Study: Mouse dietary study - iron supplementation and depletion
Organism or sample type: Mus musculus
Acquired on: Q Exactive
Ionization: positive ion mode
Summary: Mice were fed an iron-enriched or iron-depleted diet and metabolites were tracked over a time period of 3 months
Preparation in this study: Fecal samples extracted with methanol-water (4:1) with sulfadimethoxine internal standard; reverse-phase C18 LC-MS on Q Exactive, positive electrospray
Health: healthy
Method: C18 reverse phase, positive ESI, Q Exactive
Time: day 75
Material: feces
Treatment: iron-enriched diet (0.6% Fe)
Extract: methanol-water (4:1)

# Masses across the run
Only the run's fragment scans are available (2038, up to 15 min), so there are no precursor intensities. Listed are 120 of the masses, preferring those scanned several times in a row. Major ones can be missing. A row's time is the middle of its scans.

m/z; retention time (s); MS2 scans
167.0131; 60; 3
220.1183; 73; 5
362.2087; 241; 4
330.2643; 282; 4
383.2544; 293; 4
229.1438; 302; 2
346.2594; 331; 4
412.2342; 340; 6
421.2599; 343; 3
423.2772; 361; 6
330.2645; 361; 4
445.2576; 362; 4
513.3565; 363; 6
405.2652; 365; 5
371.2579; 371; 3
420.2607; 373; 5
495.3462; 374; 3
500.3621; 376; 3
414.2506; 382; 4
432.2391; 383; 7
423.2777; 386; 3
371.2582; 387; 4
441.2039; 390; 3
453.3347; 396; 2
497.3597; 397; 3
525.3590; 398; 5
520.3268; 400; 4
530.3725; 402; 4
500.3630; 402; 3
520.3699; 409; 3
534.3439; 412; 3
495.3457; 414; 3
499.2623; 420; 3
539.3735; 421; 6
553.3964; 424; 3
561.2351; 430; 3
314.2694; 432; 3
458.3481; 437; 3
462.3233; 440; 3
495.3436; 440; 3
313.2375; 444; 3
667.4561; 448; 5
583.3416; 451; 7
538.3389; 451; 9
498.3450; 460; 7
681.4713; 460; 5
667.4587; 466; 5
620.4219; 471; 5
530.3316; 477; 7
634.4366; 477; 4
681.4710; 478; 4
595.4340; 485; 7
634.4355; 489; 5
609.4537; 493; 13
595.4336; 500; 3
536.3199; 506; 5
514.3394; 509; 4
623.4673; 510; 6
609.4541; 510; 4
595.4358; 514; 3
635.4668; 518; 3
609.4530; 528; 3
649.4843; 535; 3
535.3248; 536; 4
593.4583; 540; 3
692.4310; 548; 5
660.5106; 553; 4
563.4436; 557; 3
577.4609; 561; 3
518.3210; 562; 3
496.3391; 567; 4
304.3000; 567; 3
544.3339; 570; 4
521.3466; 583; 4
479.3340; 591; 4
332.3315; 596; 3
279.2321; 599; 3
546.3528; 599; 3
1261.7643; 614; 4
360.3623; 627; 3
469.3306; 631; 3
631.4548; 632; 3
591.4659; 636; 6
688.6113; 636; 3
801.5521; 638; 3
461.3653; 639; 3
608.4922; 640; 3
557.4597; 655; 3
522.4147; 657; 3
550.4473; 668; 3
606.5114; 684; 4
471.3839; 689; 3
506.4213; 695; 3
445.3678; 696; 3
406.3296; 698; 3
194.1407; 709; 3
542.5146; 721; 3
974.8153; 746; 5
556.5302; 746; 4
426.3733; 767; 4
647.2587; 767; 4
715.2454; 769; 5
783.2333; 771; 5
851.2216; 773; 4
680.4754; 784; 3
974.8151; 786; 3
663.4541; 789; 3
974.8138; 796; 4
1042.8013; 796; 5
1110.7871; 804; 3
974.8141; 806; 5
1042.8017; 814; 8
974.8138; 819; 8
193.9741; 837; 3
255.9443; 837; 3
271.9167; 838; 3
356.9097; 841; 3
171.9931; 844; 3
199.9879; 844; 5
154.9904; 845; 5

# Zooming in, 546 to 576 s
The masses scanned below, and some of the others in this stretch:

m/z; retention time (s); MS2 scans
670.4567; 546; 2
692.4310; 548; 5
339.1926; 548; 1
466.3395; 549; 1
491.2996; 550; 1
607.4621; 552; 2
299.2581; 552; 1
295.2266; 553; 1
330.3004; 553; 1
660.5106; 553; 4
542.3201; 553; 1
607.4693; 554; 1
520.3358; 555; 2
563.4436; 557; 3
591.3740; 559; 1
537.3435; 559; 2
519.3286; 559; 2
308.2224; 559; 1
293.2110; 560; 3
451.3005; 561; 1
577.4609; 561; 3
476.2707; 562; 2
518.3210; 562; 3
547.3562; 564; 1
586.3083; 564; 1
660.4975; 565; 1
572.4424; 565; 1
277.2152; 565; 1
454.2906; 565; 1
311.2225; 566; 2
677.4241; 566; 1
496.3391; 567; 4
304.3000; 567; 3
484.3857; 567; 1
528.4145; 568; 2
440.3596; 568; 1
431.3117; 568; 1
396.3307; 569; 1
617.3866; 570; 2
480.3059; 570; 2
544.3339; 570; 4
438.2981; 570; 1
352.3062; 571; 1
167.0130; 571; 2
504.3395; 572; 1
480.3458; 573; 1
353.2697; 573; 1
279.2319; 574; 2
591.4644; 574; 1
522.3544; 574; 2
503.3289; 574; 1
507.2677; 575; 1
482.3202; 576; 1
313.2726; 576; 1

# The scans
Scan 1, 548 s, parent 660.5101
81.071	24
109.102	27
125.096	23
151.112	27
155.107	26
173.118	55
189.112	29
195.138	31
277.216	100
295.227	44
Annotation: Fragments with one fitting formula: 109.102 C8H13+, 81.071 C6H9+. Ranked ion formulas (unconfirmed): C42H66N3O3+ 0.11.

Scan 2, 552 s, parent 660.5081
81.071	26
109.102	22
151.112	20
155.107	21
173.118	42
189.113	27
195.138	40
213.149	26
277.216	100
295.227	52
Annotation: Fragments with one fitting formula: 109.102 C8H13+, 81.071 C6H9+. Ranked ion formulas (unconfirmed): C36H70NO9+ 0.16.

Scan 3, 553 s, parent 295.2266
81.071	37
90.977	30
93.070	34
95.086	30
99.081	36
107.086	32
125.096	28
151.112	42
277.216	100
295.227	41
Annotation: Ion formula C18H31O3+; adduct and structure open. Confidence 1.00.
Assigned peaks: 81.071 C6H9+; 93.070 C7H9+; 95.086 C7H11+; 99.081 C6H11O+; 107.086 C8H11+; 125.096 C8H13O+; 151.112 C10H15O+; 277.216 C18H29O2+ (H2O lost); 295.227 C18H31O3+ precursor

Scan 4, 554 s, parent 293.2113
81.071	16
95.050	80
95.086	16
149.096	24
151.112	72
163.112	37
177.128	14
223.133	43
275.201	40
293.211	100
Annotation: Ion formula C18H29O3+; adduct and structure open. Confidence 1.00.
Assigned peaks: 81.071 C6H9+; 95.050 C6H7O+; 95.086 C7H11+; 149.096 C10H13O+; 151.112 C10H15O+; 163.112 C11H15O+; 177.128 C12H17O+; 223.133 C13H19O3+ (C5H10 lost); 275.201 C18H27O2+ (H2O lost); 293.211 C18H29O3+ precursor

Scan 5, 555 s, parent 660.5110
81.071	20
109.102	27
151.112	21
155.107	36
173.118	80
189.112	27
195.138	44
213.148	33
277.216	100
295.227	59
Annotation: Fragments with one fitting formula: 109.102 C8H13+, 81.071 C6H9+. Ranked ion formulas (unconfirmed): C40H71NO4P+ 0.13.

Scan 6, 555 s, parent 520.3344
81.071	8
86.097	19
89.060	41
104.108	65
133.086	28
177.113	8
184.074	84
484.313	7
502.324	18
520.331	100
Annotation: Neutral losses: H2O to 502.324. Fragments with one fitting formula: 104.108 C5H14NO+, 89.060 C4H9O2+, 86.097 C5H12N+, 81.071 C6H9+.

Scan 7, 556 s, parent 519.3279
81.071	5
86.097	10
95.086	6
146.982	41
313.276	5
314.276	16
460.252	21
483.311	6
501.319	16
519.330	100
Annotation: A weak lead: LPC 16:0, C24H50NO7P, [M+Na]+. The selected precursor is its M+1 isotope peak. Confidence 0.52.

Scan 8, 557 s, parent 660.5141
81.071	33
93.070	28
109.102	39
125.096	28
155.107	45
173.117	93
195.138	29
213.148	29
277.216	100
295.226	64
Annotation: Fragments with one fitting formula: 109.102 C8H13+, 93.070 C7H9+, 81.071 C6H9+.

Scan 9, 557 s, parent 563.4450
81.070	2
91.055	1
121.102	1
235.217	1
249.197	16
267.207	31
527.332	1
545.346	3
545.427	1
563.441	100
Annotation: Fragments with one fitting formula: 81.070 C6H9+. Ranked ion formulas (unconfirmed): C33H59N2O5+ 0.09.

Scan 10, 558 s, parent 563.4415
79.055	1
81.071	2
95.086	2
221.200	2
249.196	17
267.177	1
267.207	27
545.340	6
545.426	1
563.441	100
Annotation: Fragments with one fitting formula: 95.086 C7H11+, 81.071 C6H9+.

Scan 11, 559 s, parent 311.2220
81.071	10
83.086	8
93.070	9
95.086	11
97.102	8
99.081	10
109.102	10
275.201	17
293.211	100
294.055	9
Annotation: Ion formula C18H31O4+; adduct and structure open. Confidence 1.00.
Assigned peaks: 81.071 C6H9+; 83.086 C6H11+; 93.070 C7H9+; 95.086 C7H11+; 97.102 C7H13+; 99.081 C6H11O+; 109.102 C8H13+; 275.201 C18H27O2+ (2 H2O lost); 293.211 C18H29O3+ (H2O lost)

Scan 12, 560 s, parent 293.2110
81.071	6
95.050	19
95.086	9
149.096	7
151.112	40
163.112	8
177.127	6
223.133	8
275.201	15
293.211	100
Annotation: Ion formula C18H29O3+; adduct and structure open. Confidence 1.00.
Assigned peaks: 81.071 C6H9+; 95.050 C6H7O+; 95.086 C7H11+; 149.096 C10H13O+; 151.112 C10H15O+; 163.112 C11H15O+; 177.127 C12H17O+; 223.133 C13H19O3+ (C5H10 lost); 275.201 C18H27O2+ (H2O lost); 293.211 C18H29O3+ precursor

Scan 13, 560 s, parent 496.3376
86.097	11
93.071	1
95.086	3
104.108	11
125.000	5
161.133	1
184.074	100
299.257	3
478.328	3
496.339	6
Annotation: Fragments are those of a lysophosphatidylcholine. Mass fits LPC 16:0, C24H50NO7P, as [M+H]+.
Assigned peaks: 86.097 C5H12N+; 104.108 C5H14NO+; 125.000 C2H6O4P+; 184.074 C5H15NO4P+; 496.339 C24H51NO7P+ precursor

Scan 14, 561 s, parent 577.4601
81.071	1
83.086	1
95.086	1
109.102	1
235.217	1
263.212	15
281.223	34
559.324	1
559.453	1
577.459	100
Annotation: Ranked ion formulas (unconfirmed): C34H61N2O5+ 0.31.

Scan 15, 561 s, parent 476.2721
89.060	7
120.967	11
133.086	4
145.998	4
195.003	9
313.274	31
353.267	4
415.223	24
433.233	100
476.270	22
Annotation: A weak lead: LPE 16:0, C21H44NO7P, [M+Na]+. Confidence 0.60.
Assigned peaks: 89.060 C4H9O2+; 133.086 C6H13O3+; 195.003 C3H9NaO6P+; 313.274 C19H37O3+; 415.223 C19H37NaO6P+ (C2H7NO lost); 433.233 C19H39NaO7P+ (C2H5N lost)

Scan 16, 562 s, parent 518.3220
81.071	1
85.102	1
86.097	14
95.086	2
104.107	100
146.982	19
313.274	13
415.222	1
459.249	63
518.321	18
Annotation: Elutes with scan 13, and together they fit one molecule, C24H50NO7P, as [M+H]+ there and [M+Na]+ here. [M+Na]+ of LPC 16:0, C24H50NO7P; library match, given at the level the spectrum supports. Class: lysophosphatidylcholine.
Assigned peaks: 81.071 C6H9+; 85.102 C6H13+; 86.097 C5H12N+; 95.086 C7H11+; 104.107 C5H14NO+; 146.982 C2H5NaO4P+; 313.274 C19H37O3+; 415.222 C19H37NaO6P+; 459.249 C21H41NaO7P+ (C3H9N lost); 518.321 C24H50NNaO7P+ precursor

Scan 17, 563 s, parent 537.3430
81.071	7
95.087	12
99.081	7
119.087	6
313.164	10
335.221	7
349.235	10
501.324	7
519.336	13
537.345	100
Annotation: Ion formula C30H49O8+; adduct and structure open. Confidence 0.97.
Assigned peaks: 81.071 C6H9+; 95.087 C7H11+; 99.081 C6H11O+; 119.087 C9H11+; 313.164 C16H25O6+; 335.221 C20H31O4+; 501.324 C30H45O6+ (2 H2O lost); 519.336 C30H47O7+ (H2O lost); 537.345 C30H49O8+ precursor
Possible structures for C30H48O8 [M+H]+ (probability): CCC(O)C(C)C1OC1CC(C)C=CC=C(C)C1OC(=O)CC(O)CCC(C)(O)C(CC(=O)O)C=CC1C: 15%; Pladienolide B, CCC(O)C(C)C1OC1CC(C)C=CC=C(C)C1OC(=O)CC(O)CCC(C)(O)C(OC(C)=O)C=CC1C: 14%; not listed: 71%

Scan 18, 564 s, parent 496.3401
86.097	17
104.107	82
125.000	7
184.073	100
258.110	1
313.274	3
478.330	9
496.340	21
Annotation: LPC 16:0, C24H50NO7P, [M+H]+; lysophosphatidylcholine by its class-specific fragments.
Assigned peaks: 86.097 C5H12N+; 104.107 C5H14NO+; 125.000 C2H6O4P+; 184.073 C5H15NO4P+; 478.330 C24H49NO6P+ (H2O lost); 496.340 C24H51NO7P+ precursor

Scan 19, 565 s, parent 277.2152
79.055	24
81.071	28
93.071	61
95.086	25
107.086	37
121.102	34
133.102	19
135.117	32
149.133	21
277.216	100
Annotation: Ion formula C18H29O2+; adduct and structure open. Confidence 1.00.
Assigned peaks: 79.055 C6H7+; 81.071 C6H9+; 93.071 C7H9+; 95.086 C7H11+; 107.086 C8H11+; 121.102 C9H13+; 133.102 C10H13+; 135.117 C10H15+; 149.133 C11H17+; 277.216 C18H29O2+ precursor

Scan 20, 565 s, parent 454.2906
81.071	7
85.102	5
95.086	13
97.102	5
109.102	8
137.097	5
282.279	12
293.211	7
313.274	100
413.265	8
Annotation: Appears at about the same time as scan 15, and the two masses fit one molecule, C21H44NO7P, as [M+Na]+ there and [M+H]+ here. [M+H]+ of LPE 16:0, C21H44NO7P (rule-based lipid annotation).
Assigned peaks: 81.071 C6H9+; 85.102 C6H13+; 95.086 C7H11+; 97.102 C7H13+; 109.102 C8H13+; 137.097 C9H13O+; 282.279 C18H36NO+; 293.211 C18H29O3+; 313.274 C19H37O3+

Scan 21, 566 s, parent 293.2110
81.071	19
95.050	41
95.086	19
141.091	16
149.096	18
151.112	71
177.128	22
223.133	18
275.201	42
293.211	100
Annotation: Ion formula C18H29O3+; adduct and structure open. Confidence 1.00.
Assigned peaks: 81.071 C6H9+; 95.050 C6H7O+; 95.086 C7H11+; 141.091 C8H13O2+; 149.096 C10H13O+; 151.112 C10H15O+; 177.128 C12H17O+; 223.133 C13H19O3+ (C5H10 lost); 275.201 C18H27O2+ (H2O lost); 293.211 C18H29O3+ precursor

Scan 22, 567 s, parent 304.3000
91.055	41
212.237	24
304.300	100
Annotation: Benzododecinium, CCCCCCCCCCCC[N+](C)(C)Cc1ccccc1 or a close isomer (C21H38N, [M]+). Confidence 0.97. Likely class: Benzene and substituted derivatives.
Assigned peaks: 91.055 C7H7+; 212.237 C14H30N+ (C7H8 lost); 304.300 C21H38N+ precursor

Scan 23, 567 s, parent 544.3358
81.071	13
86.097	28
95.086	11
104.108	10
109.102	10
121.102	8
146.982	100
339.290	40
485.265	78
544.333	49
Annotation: Likely the lipid LPC 18:1 (C26H52NO7P, [M+Na]+). Confidence 0.87.
Assigned peaks: 81.071 C6H9+; 86.097 C5H12N+; 95.086 C7H11+; 104.108 C5H14NO+; 109.102 C8H13+; 121.102 C9H13+; 146.982 C2H5NaO4P+; 485.265 C23H43NaO7P+ (C3H9N lost); 544.333 C26H52NNaO7P+ precursor

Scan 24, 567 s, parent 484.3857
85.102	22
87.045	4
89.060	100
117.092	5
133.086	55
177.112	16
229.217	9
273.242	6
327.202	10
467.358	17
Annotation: Tentatively CCCCCCCCCCOCCOCCOCCOCCOCCOCCOCCO or a related isomer (C24H50O8, [M+NH4]+). Confidence 0.66. Likely class: Organooxygen compounds.
Assigned peaks: 85.102 C6H13+; 87.045 C4H7O2+; 89.060 C4H9O2+; 117.092 C6H13O2+; 133.086 C6H13O3+; 177.112 C8H17O4+; 229.217 C14H29O2+; 327.202 C14H31O8+; 467.358 C24H51O8+ (NH3 lost)

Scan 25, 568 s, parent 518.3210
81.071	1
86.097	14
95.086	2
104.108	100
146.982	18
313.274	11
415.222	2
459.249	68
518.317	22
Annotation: Elutes with scan 13, and together they fit one molecule, C24H50NO7P, as [M+H]+ there and [M+Na]+ here. C24H50NO7P, seen as [M+Na]+: LPC 16:0. Compound class: lysophosphatidylcholine.
Assigned peaks: 81.071 C6H9+; 86.097 C5H12N+; 95.086 C7H11+; 104.108 C5H14NO+; 146.982 C2H5NaO4P+; 313.274 C19H37O3+; 415.222 C19H37NaO6P+; 459.249 C21H41NaO7P+ (C3H9N lost)

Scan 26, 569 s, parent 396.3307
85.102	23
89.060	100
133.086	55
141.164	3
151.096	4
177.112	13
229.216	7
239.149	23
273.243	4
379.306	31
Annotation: Tentatively 2-[2-[2-[2-(2-decoxyethoxy)ethoxy]ethoxy]ethoxy]ethanol, CCCCCCCCCCOCCOCCOCCOCCOCCO or a related isomer (C20H42O6, [M+NH4]+). Confidence 0.56. Likely class: Organooxygen compounds.
Assigned peaks: 85.102 C6H13+; 89.060 C4H9O2+; 133.086 C6H13O3+; 151.096 C6H15O4+; 177.112 C8H17O4+; 239.149 C10H23O6+; 379.306 C20H43O6+ (NH3 lost)

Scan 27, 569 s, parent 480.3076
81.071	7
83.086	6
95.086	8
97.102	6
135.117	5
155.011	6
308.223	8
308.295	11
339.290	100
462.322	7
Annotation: LPE 18:1, C23H46NO7P, [M+H]+; lysophosphatidylethanolamine by its class-specific fragments.
Assigned peaks: 81.071 C6H9+; 83.086 C6H11+; 95.086 C7H11+; 97.102 C7H13+; 135.117 C10H15+; 155.011 C3H8O5P+; 308.295 C20H38NO+; 339.290 C21H39O3+

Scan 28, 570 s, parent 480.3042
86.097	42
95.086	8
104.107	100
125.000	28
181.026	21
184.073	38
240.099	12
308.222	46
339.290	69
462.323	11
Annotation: Fragments with one fitting formula: 104.107 C5H14NO+, 95.086 C7H11+, 86.097 C5H12N+.

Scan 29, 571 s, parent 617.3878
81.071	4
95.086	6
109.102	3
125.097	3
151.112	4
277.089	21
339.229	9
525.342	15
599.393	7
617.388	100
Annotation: Ion formula probably C30H58NaO11+. A better scan would help confirm this. Confidence 0.72.
Assigned peaks: 81.071 C6H9+; 95.086 C7H11+; 109.102 C8H13+; 125.097 C8H13O+; 151.112 C10H15O+; 277.089 C9H18NaO8+; 617.388 C30H58NaO11+ precursor

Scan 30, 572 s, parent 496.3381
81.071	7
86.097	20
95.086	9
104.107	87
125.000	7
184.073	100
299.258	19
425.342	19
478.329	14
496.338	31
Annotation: Level 3: LPC 16:0 | C24H50NO7P | [M+H]+. Branching and the place of the chain on the backbone are not determined.
Assigned peaks: 81.071 C6H9+; 86.097 C5H12N+; 95.086 C7H11+; 104.107 C5H14NO+; 125.000 C2H6O4P+; 184.073 C5H15NO4P+; 299.258 C18H35O3+; 425.342 C22H50O5P+ (C2HNO2 lost); 478.329 C24H49NO6P+ (H2O lost); 496.338 C24H51NO7P+ precursor

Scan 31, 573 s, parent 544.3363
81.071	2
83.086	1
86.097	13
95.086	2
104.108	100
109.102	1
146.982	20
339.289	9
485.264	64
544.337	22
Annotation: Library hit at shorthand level: LPC 18:1 | C26H52NO7P | [M+Na]+. (lysophosphatidylcholine).
Assigned peaks: 81.071 C6H9+; 83.086 C6H11+; 86.097 C5H12N+; 95.086 C7H11+; 104.108 C5H14NO+; 109.102 C8H13+; 146.982 C2H5NaO4P+; 485.264 C23H43NaO7P+ (C3H9N lost); 544.337 C26H52NNaO7P+ precursor

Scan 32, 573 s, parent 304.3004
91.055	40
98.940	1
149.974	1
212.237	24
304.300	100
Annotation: Ion formula C21H38N+; adduct and structure open. Confidence 1.00. Likely class: Benzene and substituted derivatives.
Assigned peaks: 91.055 C7H7+; 212.237 C14H30N+ (C7H8 lost); 304.300 C21H38N+ precursor

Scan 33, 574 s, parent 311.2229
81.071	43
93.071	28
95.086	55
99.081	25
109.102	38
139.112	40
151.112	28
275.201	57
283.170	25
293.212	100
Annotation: Ion formula C18H31O4+; adduct and structure open. Confidence 1.00.
Assigned peaks: 81.071 C6H9+; 93.071 C7H9+; 95.086 C7H11+; 99.081 C6H11O+; 109.102 C8H13+; 139.112 C9H15O+; 151.112 C10H15O+; 275.201 C18H27O2+ (2 H2O lost); 293.212 C18H29O3+ (H2O lost)

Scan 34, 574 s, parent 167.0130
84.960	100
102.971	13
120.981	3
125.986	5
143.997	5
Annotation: Likely inorganic or metal-containing ion. Confidence 0.80.

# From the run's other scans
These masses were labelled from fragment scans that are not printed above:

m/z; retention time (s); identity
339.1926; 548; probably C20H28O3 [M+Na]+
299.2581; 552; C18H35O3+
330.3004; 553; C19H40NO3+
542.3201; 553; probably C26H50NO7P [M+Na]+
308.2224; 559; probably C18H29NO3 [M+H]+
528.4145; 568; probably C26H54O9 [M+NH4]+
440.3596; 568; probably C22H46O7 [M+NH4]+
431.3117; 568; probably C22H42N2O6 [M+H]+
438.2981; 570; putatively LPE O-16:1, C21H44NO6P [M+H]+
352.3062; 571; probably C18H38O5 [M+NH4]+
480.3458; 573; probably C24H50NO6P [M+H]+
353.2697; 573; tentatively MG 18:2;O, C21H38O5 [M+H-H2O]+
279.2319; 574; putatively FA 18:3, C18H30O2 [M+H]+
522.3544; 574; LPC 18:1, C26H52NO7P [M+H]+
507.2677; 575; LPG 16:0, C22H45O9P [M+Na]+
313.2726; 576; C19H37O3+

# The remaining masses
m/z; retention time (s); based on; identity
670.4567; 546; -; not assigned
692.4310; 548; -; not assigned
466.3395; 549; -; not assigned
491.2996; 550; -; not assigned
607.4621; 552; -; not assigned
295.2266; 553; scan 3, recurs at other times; C18H31O3+ (perhaps background, or a peak's tail)
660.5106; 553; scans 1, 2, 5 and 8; not assigned
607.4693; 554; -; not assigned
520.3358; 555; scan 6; not assigned
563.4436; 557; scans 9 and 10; not assigned
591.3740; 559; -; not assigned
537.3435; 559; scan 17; C30H49O8+
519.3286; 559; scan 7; perhaps an isotope peak of C24H50NNaO7P+
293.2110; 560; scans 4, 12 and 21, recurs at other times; C18H29O3+ (perhaps background, or a peak's tail)
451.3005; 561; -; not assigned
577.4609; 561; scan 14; not assigned
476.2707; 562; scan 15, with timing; probably [M+Na]+ of the molecule that gives 454.2906 (LPE 16:0)
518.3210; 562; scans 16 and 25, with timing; probably [M+Na]+ of the molecule that gives 496.3391 (LPC 16:0)
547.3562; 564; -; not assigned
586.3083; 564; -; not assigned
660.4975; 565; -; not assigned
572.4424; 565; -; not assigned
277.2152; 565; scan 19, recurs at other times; C18H29O2+ (perhaps background, or a peak's tail)
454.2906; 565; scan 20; LPE 16:0, C21H44NO7P [M+H]+
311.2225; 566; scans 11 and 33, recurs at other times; C18H31O4+ (perhaps background, or a peak's tail)
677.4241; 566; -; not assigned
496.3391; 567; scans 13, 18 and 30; LPC 16:0, C24H50NO7P [M+H]+
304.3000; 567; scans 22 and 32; Benzododecinium or an isomer, C21H38N [M]+, usually a lab contaminant
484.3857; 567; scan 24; tentatively CCCCCCCCCCOCCOCCOCCOCCOCCOCCOCCO or an isomer, C24H50O8 [M+NH4]+, usually a lab contaminant
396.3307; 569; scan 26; tentatively 2-[2-[2-[2-(2-decoxyethoxy)ethoxy]ethoxy]ethoxy]ethanol or an isomer, C20H42O6 [M+NH4]+, usually a lab contaminant
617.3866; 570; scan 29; tentatively C30H58NaO11+
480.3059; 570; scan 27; LPE 18:1, C23H46NO7P [M+H]+
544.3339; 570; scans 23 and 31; likely LPC 18:1, C26H52NO7P [M+Na]+
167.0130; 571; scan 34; probably an inorganic or metal-containing ion
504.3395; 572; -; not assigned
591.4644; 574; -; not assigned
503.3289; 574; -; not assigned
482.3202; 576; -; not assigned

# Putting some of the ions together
- At 565 s, 2 masses probably come from one molecule, LPE 16:0 (C21H44NO7P): 454.2906 [M+H]+ and 476.2707 [M+Na]+.
- At 567 s, 2 masses probably come from one molecule, LPC 16:0 (C24H50NO7P): 496.3391 [M+H]+ and 518.3210 [M+Na]+.